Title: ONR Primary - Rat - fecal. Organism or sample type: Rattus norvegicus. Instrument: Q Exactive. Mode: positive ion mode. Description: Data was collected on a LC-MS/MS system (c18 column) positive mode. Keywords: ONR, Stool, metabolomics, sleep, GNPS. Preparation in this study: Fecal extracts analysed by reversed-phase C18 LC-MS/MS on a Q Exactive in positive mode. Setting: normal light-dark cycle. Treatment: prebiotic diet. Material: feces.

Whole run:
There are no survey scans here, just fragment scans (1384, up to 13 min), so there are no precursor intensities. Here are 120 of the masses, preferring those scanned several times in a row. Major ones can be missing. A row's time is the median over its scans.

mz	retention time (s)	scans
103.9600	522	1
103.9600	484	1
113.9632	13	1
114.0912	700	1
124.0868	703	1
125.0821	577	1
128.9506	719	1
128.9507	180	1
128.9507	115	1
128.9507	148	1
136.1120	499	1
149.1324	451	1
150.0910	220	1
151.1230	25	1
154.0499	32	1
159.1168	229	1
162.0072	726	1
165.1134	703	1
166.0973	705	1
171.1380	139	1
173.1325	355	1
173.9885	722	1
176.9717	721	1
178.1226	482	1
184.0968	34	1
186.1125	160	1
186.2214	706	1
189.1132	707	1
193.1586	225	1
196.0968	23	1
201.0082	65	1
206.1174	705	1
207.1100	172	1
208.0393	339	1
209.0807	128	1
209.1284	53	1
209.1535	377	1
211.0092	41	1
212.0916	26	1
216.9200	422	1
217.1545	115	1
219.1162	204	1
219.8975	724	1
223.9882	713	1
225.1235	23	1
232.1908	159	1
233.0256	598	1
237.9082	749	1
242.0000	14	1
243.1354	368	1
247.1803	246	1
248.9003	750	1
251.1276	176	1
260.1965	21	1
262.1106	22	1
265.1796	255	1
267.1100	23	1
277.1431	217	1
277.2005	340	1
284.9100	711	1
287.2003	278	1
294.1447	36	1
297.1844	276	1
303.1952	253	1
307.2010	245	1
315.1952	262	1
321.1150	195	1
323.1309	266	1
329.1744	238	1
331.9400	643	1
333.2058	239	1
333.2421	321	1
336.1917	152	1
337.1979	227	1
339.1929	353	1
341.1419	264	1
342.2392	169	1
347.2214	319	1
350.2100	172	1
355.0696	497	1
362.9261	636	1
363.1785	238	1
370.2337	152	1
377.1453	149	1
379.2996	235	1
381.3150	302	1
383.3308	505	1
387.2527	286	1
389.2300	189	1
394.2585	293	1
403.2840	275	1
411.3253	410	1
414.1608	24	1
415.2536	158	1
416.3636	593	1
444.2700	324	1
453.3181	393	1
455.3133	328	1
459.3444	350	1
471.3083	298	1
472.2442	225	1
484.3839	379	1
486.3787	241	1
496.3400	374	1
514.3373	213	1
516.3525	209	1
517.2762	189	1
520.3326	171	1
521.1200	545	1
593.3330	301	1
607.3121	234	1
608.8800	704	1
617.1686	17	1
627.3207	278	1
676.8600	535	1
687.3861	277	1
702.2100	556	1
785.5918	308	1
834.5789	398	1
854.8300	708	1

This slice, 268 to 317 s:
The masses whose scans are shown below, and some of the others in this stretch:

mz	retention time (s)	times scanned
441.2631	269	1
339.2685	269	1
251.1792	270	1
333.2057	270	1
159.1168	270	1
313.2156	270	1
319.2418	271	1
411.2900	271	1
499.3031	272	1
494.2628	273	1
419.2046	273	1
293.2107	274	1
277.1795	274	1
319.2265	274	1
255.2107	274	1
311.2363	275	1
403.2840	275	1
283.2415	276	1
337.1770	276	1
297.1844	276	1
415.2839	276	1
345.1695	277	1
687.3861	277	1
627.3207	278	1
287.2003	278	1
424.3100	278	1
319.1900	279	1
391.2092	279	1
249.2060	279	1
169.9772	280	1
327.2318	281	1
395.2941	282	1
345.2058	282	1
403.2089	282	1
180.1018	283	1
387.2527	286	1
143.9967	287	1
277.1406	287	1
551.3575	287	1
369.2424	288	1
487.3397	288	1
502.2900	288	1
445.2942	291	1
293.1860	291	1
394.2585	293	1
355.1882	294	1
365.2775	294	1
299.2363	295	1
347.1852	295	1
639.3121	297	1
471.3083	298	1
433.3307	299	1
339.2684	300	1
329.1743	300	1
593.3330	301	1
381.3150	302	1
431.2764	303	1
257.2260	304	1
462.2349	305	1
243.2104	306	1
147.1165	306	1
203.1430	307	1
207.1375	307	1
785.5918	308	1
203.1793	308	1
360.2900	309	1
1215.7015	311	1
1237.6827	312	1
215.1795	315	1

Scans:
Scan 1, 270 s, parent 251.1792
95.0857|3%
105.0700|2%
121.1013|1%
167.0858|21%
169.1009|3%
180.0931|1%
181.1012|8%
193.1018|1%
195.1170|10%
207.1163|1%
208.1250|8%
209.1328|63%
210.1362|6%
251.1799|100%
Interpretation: Ion formula C19H23+; adduct and structure open. Confidence 0.99.
Annotated peaks: m/z 251.1799 C19H23+ precursor; m/z 209.1328 C16H17+ (C3H6 lost); m/z 208.1250 C16H16+•; m/z 195.1170 C15H15+ (C4H8 lost); m/z 181.1012 C14H13+ (C5H10 lost); m/z 169.1009 C13H13+ (C6H10 lost); m/z 167.0858 C13H11+ (C6H12 lost); m/z 95.0857 C7H11+

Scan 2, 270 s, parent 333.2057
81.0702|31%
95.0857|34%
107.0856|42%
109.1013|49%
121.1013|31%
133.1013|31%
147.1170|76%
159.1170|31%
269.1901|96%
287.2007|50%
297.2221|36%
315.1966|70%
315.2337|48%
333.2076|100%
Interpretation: Likely formula C20H28O4 ([M+H]+, ion C20H29O4+). Confidence 0.91.
Annotated peaks: m/z 333.2076 C20H29O4+ precursor; m/z 315.1966 C20H27O3+ (H2O lost); m/z 287.2007 C19H27O2+ (CH2O2 lost); m/z 269.1901 C19H25O+ (CH2O2 + H2O lost); m/z 159.1170 C12H15+; m/z 147.1170 C11H15+; m/z 133.1013 C10H13+; m/z 121.1013 C9H13+; m/z 109.1013 C8H13+; m/z 107.0856 C8H11+; m/z 95.0857 C7H11+; m/z 81.0702 C6H9+

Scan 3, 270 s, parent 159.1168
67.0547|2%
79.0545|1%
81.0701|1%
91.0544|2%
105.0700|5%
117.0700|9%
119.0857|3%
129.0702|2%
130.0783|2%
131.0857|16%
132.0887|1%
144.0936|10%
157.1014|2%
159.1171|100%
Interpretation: Ion formula C12H15+; adduct and structure open. Confidence 1.00.
Annotated peaks: m/z 159.1171 C12H15+ precursor; m/z 144.0936 C11H12+•; m/z 131.0857 C10H11+ (C2H4 lost); m/z 130.0783 C10H10+•; m/z 129.0702 C10H9+ (C2H6 lost); m/z 119.0857 C9H11+ (C3H4 lost); m/z 117.0700 C9H9+ (C3H6 lost); m/z 105.0700 C8H9+ (C4H6 lost); m/z 91.0544 C7H7+ (C5H8 lost); m/z 81.0701 C6H9+ (C6H6 lost); m/z 79.0545 C6H7+ (C6H8 lost); m/z 67.0547 C5H7+ (C7H8 lost)

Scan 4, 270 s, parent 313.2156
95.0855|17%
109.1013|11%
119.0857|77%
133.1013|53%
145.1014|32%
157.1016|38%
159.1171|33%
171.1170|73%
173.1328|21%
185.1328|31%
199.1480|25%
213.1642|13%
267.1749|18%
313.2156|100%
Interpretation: Tentative composition C21H29O2+. Confidence 0.81.
Annotated peaks: m/z 313.2156 C21H29O2+ precursor; m/z 267.1749 C19H23O+ (C2H6O lost); m/z 213.1642 C16H21+; m/z 199.1480 C15H19+; m/z 185.1328 C14H17+; m/z 173.1328 C13H17+; m/z 171.1170 C13H15+; m/z 159.1171 C12H15+; m/z 157.1016 C12H13+; m/z 145.1014 C11H13+; m/z 133.1013 C10H13+; m/z 119.0857 C9H11+; m/z 109.1013 C8H13+; m/z 95.0855 C7H11+

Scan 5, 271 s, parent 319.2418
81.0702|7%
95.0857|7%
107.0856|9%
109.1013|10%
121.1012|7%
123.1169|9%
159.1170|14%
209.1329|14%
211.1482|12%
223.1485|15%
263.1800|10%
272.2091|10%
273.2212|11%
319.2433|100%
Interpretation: Ion formula C24H31+; adduct and structure open. This scan alone may not settle the call. Confidence 0.91.
Annotated peaks: m/z 319.2433 C24H31+ precursor; m/z 263.1800 C20H23+ (C4H8 lost); m/z 223.1485 C17H19+ (C7H12 lost); m/z 211.1482 C16H19+; m/z 209.1329 C16H17+; m/z 159.1170 C12H15+; m/z 123.1169 C9H15+; m/z 121.1012 C9H13+; m/z 109.1013 C8H13+; m/z 107.0856 C8H11+; m/z 95.0857 C7H11+; m/z 81.0702 C6H9+

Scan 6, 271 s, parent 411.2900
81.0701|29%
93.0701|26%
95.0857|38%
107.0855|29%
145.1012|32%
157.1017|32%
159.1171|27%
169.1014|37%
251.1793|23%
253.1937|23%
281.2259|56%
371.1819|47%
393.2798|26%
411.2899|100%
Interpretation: Ion formula C27H39O3+; adduct and structure open. Confidence 1.00.
Annotated peaks: m/z 411.2899 C27H39O3+ precursor; m/z 393.2798 C27H37O2+ (H2O lost); m/z 281.2259 C21H29+; m/z 251.1793 C19H23+; m/z 169.1014 C13H13+; m/z 159.1171 C12H15+; m/z 157.1017 C12H13+; m/z 145.1012 C11H13+; m/z 107.0855 C8H11+; m/z 95.0857 C7H11+; m/z 93.0701 C7H9+; m/z 81.0701 C6H9+

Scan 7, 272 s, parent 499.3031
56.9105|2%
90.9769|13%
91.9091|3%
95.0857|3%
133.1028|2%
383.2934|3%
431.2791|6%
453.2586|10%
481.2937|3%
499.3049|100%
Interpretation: Tentative composition C28H44NaO6+. Another ion of the same compound would help confirm this.

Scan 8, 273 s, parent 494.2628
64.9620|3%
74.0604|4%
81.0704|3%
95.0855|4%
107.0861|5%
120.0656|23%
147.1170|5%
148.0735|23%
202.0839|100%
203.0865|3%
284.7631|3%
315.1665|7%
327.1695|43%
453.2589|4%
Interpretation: Tentative composition C26H37N3NaO5+. Another ion of the same compound would help confirm this. Confidence 0.74.
Annotated peaks: m/z 202.0839 C10H13NNaO2+; m/z 148.0735 C7H11NNaO+; m/z 147.1170 C11H15+; m/z 120.0656 C4H10NO3+; m/z 107.0861 C8H11+; m/z 95.0855 C7H11+

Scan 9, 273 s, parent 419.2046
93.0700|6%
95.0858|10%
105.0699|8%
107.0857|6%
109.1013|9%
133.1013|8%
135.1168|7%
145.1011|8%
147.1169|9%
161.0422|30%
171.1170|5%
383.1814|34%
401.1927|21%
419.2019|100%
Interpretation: Low-mass fragments fit 171.1170 C13H15+, 147.1169 C11H15+, 145.1011 C11H13+, 135.1168 C10H15+, 133.1013 C10H13+, 109.1013 C8H13+, 107.0857 C8H11+, 105.0699 C8H9+, 95.0858 C7H11+, 93.0700 C7H9+.

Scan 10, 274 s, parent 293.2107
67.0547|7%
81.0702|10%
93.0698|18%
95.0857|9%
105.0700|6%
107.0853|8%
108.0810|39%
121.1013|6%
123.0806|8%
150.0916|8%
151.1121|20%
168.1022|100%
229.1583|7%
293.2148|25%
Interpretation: Ion formula C18H29O3+; adduct and structure open. Much of the strong signal is not assigned to this ion.

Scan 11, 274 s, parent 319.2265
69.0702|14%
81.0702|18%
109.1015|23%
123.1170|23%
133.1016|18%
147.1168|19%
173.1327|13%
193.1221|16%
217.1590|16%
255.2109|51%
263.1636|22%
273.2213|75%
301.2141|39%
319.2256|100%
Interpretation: Likely formula C20H30O3 ([M+H]+, ion C20H31O3+). Confidence 0.80.
Annotated peaks: m/z 319.2256 C20H31O3+ precursor; m/z 273.2213 C19H29O+ (CH2O2 lost); m/z 263.1636 C16H23O3+ (C4H8 lost); m/z 255.2109 C19H27+ (CH2O2 + H2O lost); m/z 217.1590 C15H21O+; m/z 193.1221 C12H17O2+; m/z 173.1327 C13H17+; m/z 147.1168 C11H15+; m/z 133.1016 C10H13+; m/z 123.1170 C9H15+; m/z 109.1015 C8H13+; m/z 81.0702 C6H9+; m/z 69.0702 C5H9+
Candidates, with the chance of each: Isosteviol, CC12CCC3C(CCC4C(C)(C(=O)O)CCCC34C)(CC1=O)C2 as [M+H]+, p=12%; Steviol, C=C1CC23CCC4C(C)(C(=O)O)CCCC4(C)C2CCC1(O)C3 as [M+H]+, p=9%; C=C1CCC2C(C)(C(=O)O)CCCC2(C)C1CCC(=CCO)CO as [M+H-H2O]+, p=7%; CC(C)C1=CC2(O)CCC3C(C)(C)CCCC34C(=O)OC24CC1 as [M+H]+, p=5%; not listed, p=67%

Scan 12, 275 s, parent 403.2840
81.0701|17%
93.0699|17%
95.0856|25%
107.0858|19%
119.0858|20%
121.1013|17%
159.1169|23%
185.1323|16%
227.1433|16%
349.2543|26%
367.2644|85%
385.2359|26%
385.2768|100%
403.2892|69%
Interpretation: Precursor loses 2 H2O to 367.2644. Low-mass fragments fit 159.1169 C12H15+, 121.1013 C9H13+, 119.0858 C9H11+, 107.0858 C8H11+, 95.0856 C7H11+, 93.0699 C7H9+, 81.0701 C6H9+.

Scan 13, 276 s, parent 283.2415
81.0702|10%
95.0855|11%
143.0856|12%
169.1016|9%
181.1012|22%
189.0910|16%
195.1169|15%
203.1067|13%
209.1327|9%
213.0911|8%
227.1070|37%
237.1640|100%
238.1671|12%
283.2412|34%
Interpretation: Low-mass fragments fit 169.1016 C13H13+, 143.0856 C11H11+, 95.0855 C7H11+, 81.0702 C6H9+.

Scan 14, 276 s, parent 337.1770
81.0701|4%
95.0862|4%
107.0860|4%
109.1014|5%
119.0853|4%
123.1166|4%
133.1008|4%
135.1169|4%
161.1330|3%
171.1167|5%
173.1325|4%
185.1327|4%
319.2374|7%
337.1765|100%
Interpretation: Tentative composition C20H26NaO3+. This scan alone may not settle the call. Confidence 0.83.
Annotated peaks: m/z 337.1765 C20H26NaO3+ precursor; m/z 185.1327 C14H17+; m/z 173.1325 C13H17+; m/z 171.1167 C13H15+; m/z 161.1330 C12H17+; m/z 135.1169 C10H15+; m/z 133.1008 C10H13+; m/z 123.1166 C9H15+; m/z 119.0853 C9H11+; m/z 109.1014 C8H13+; m/z 107.0860 C8H11+; m/z 95.0862 C7H11+; m/z 81.0701 C6H9+
Candidates for C20H26O3 [M+Na]+, with the chance of each: Estradiol acetate, CC(=O)Oc1ccc2c(c1)CCC1C2CCC2(C)C(O)CCC12, p=12%; not listed, p=88%

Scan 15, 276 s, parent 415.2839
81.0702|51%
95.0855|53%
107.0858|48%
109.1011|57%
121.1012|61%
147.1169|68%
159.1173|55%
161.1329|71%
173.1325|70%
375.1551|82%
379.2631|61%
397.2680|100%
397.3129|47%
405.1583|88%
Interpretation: Precursor loses 2 H2O to 379.2631. Low-mass fragments fit 173.1325 C13H17+, 161.1329 C12H17+, 159.1173 C12H15+, 147.1169 C11H15+, 121.1012 C9H13+, 109.1011 C8H13+, 107.0858 C8H11+, 95.0855 C7H11+, 81.0702 C6H9+.

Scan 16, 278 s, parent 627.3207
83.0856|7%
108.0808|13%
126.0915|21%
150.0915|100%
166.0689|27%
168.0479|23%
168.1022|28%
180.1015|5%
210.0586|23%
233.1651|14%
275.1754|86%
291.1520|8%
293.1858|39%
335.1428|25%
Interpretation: Tentative composition C33H47N4O6S+. Confidence 0.81.
Annotated peaks: m/z 293.1858 C16H25N2O3+; m/z 291.1520 C16H23N2OS+; m/z 275.1754 C16H23N2O2+; m/z 233.1651 C14H21N2O+; m/z 210.0586 C10H12NO2S+; m/z 180.1015 C10H14NO2+; m/z 168.1022 C9H14NO2+; m/z 168.0479 C8H10NOS+; m/z 166.0689 C9H12NS+; m/z 150.0915 C9H12NO+; m/z 126.0915 C7H12NO+; m/z 108.0808 C7H10N+; m/z 83.0856 C6H11+

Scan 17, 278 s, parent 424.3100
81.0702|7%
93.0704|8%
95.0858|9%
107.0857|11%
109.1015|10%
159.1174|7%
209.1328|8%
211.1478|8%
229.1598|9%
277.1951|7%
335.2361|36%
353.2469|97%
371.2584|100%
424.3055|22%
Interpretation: Low-mass fragments fit 159.1174 C12H15+, 109.1015 C8H13+, 107.0857 C8H11+, 95.0858 C7H11+, 93.0704 C7H9+, 81.0702 C6H9+.

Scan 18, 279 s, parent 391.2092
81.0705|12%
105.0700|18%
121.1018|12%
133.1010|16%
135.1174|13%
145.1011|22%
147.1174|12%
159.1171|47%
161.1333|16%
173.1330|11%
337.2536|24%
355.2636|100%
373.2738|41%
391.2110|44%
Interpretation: Tentative composition C20H32NaO6+. Another ion of the same compound would help confirm this. Confidence 0.86.
Annotated peaks: m/z 391.2110 C20H32NaO6+ precursor; m/z 173.1330 C13H17+; m/z 161.1333 C12H17+; m/z 159.1171 C12H15+; m/z 147.1174 C11H15+; m/z 145.1011 C11H13+; m/z 135.1174 C10H15+; m/z 133.1010 C10H13+; m/z 121.1018 C9H13+; m/z 105.0700 C8H9+; m/z 81.0705 C6H9+

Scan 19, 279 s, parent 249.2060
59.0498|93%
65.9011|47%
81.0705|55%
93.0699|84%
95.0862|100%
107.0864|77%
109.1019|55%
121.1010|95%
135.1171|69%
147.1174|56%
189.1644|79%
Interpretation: Tentative composition C13H29O4+. Confidence 0.83.
Annotated peaks: m/z 147.1174 C11H15+; m/z 135.1171 C10H15+; m/z 121.1010 C9H13+; m/z 109.1019 C8H13+; m/z 107.0864 C8H11+; m/z 95.0862 C7H11+; m/z 93.0699 C7H9+; m/z 81.0705 C6H9+; m/z 59.0498 C3H7O+
Candidates for C13H28O4 [M+H]+, with the chance of each: 4,4-bis(3-hydroxypropyl)heptane-1,7-diol, OCCCC(CCCO)(CCCO)CCCO, p=17%; 4,4-bis(3-hydroxypropyl)heptane-1,5-diol, CCC(O)C(CCCO)(CCCO)CCCO, p=5%; 6-methoxy-4,4-bis(2-methoxyethyl)hexan-1-ol, COCCC(CCCO)(CCOC)CCOC, p=3%; not listed, p=75%

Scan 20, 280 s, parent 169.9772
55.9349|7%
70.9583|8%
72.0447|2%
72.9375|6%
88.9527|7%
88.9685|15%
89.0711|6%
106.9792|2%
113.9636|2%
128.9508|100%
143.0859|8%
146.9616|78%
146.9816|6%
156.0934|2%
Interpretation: Reads as inorganic or metal-containing ion. Confidence 0.80.

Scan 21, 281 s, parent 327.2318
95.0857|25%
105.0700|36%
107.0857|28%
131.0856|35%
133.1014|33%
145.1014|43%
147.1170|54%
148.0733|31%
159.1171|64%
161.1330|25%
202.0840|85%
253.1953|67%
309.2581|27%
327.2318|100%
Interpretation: Ion formula C22H31O2+; adduct and structure open. Confidence 1.00. Class: Steroids and steroid derivatives.
Annotated peaks: m/z 327.2318 C22H31O2+ precursor; m/z 253.1953 C19H25+ (C3H6O2 lost); m/z 161.1330 C12H17+; m/z 159.1171 C12H15+; m/z 147.1170 C11H15+; m/z 145.1014 C11H13+; m/z 133.1014 C10H13+; m/z 131.0856 C10H11+; m/z 107.0857 C8H11+; m/z 105.0700 C8H9+; m/z 95.0857 C7H11+

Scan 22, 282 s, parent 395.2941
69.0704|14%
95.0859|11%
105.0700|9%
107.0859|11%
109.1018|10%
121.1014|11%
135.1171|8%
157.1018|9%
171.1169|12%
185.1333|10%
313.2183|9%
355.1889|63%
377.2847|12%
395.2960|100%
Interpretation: Ion formula C27H39O2+; adduct and structure open. Confidence 0.92. Class: Steroids and steroid derivatives.
Annotated peaks: m/z 395.2960 C27H39O2+ precursor; m/z 377.2847 C27H37O+ (H2O lost); m/z 185.1333 C14H17+; m/z 171.1169 C13H15+; m/z 157.1018 C12H13+; m/z 135.1171 C10H15+; m/z 121.1014 C9H13+; m/z 109.1018 C8H13+; m/z 107.0859 C8H11+; m/z 105.0700 C8H9+; m/z 95.0859 C7H11+; m/z 69.0704 C5H9+
Candidates, with the chance of each: Calcipotriol, C=C1C(=CC=C2CCCC3(C)C2CCC3C(C)C=CC(O)C2CC2)CC(O)CC1O as [M+H-H2O]+, p=25%; 3,7-Dioxo-5alpha-cholestan-26-oic acid, CC(CCCC(C)C1CCC2C3C(=O)CC4CC(=O)CCC4(C)C3CCC12C)C(=O)O as [M+H-2H2O]+, p=4%; CC1=C(CCC(C)CO)OC2CC3C4CCC5CC(O)CCC5(C)C4CC(=O)C3(C)C12 as [M+H-2H2O]+, p=3%; not listed, p=68%

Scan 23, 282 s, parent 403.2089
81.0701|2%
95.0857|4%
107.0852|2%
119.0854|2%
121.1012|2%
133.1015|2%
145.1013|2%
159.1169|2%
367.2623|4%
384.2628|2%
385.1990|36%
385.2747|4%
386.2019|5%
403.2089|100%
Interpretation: Likely formula C21H32O6 ([M+Na]+, ion C21H32NaO6+). Confidence 0.75.
Annotated peaks: m/z 403.2089 C21H32NaO6+ precursor; m/z 385.1990 C21H30NaO5+ (H2O lost); m/z 159.1169 C12H15+; m/z 145.1013 C11H13+; m/z 133.1015 C10H13+; m/z 121.1012 C9H13+; m/z 119.0854 C9H11+; m/z 107.0852 C8H11+; m/z 95.0857 C7H11+; m/z 81.0701 C6H9+

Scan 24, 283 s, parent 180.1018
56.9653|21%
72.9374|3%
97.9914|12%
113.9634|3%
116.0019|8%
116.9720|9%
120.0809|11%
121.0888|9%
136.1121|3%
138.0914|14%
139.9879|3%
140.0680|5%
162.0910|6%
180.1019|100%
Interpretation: Ion formula C10H14NO2+; adduct and structure open.

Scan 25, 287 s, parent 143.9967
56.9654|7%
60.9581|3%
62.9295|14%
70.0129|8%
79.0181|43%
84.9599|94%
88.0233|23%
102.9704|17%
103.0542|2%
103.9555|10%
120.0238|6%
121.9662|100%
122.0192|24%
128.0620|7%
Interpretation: Reads as inorganic or metal-containing ion. This scan alone may not settle the call. Confidence 0.78.

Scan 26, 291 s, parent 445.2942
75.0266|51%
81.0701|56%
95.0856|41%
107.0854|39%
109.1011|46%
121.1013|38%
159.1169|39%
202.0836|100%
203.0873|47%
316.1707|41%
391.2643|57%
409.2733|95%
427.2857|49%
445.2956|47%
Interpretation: Ion formula C27H41O5+; adduct and structure open. Confidence 1.00.
Annotated peaks: m/z 445.2956 C27H41O5+ precursor; m/z 427.2857 C27H39O4+ (H2O lost); m/z 409.2733 C27H37O3+ (2 H2O lost); m/z 391.2643 C27H35O2+ (3 H2O lost); m/z 159.1169 C12H15+; m/z 121.1013 C9H13+; m/z 109.1011 C8H13+; m/z 107.0854 C8H11+; m/z 95.0856 C7H11+; m/z 81.0701 C6H9+

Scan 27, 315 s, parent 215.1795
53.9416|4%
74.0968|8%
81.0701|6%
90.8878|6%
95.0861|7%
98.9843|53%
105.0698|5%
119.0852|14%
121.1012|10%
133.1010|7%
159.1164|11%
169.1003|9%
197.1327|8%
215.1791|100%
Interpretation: Ion formula C16H23+; adduct and structure open. This scan alone may not settle the call.

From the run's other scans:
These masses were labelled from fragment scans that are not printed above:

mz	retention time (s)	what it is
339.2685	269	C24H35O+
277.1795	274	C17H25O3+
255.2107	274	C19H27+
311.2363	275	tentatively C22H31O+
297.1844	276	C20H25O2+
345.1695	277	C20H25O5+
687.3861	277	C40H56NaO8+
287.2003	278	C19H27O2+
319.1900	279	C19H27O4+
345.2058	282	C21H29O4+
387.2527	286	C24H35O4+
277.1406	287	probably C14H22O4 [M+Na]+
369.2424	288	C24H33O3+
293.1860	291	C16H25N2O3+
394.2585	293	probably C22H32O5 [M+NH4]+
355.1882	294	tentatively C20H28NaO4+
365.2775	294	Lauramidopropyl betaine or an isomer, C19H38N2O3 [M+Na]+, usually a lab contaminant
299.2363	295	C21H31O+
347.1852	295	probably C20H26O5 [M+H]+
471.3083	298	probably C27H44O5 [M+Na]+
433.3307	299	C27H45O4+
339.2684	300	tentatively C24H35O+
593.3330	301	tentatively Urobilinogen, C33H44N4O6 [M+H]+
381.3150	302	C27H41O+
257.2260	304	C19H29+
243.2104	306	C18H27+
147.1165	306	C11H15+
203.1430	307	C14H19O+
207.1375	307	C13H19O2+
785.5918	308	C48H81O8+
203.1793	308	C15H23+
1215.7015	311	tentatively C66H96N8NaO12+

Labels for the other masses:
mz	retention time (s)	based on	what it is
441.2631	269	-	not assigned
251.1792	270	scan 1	C19H23+
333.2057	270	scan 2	probably C20H28O4 [M+H]+
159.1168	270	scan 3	C12H15+
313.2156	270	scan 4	tentatively C21H29O2+
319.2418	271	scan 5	probably C24H31+
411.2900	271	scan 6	C27H39O3+
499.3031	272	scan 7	tentatively C28H44NaO6+
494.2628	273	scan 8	tentatively C26H37N3NaO5+
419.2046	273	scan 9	not assigned
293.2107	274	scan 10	probably C18H29O3+ (the spectrum may be mixed)
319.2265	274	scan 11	probably C20H30O3 [M+H]+
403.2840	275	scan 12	not assigned
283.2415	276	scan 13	not assigned
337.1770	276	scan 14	tentatively C20H26NaO3+
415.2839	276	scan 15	not assigned
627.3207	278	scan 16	tentatively C33H47N4O6S+
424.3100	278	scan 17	not assigned
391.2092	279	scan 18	tentatively C20H32NaO6+
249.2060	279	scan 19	tentatively C13H29O4+
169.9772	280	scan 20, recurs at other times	probably an inorganic or metal-containing ion (perhaps background, or a peak's tail)
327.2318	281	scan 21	C22H31O2+
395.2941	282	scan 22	C27H39O2+
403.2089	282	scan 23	probably C21H32O6 [M+Na]+
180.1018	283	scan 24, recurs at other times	probably C10H14NO2+ (perhaps background, or a peak's tail)
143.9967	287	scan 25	probably an inorganic or metal-containing ion
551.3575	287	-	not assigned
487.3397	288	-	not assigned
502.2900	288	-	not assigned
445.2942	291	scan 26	C27H41O5+
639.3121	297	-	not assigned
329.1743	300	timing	probably [M+H-H2O]+ of the molecule that gives 347.1852 (C20H26O5)
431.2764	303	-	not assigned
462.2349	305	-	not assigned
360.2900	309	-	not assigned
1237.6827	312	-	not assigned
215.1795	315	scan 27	probably C16H23+

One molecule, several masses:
- At 295 s, 2 masses probably come from one molecule, C20H26O5: 347.1852 [M+H]+ and 329.1743 [M+H-H2O]+.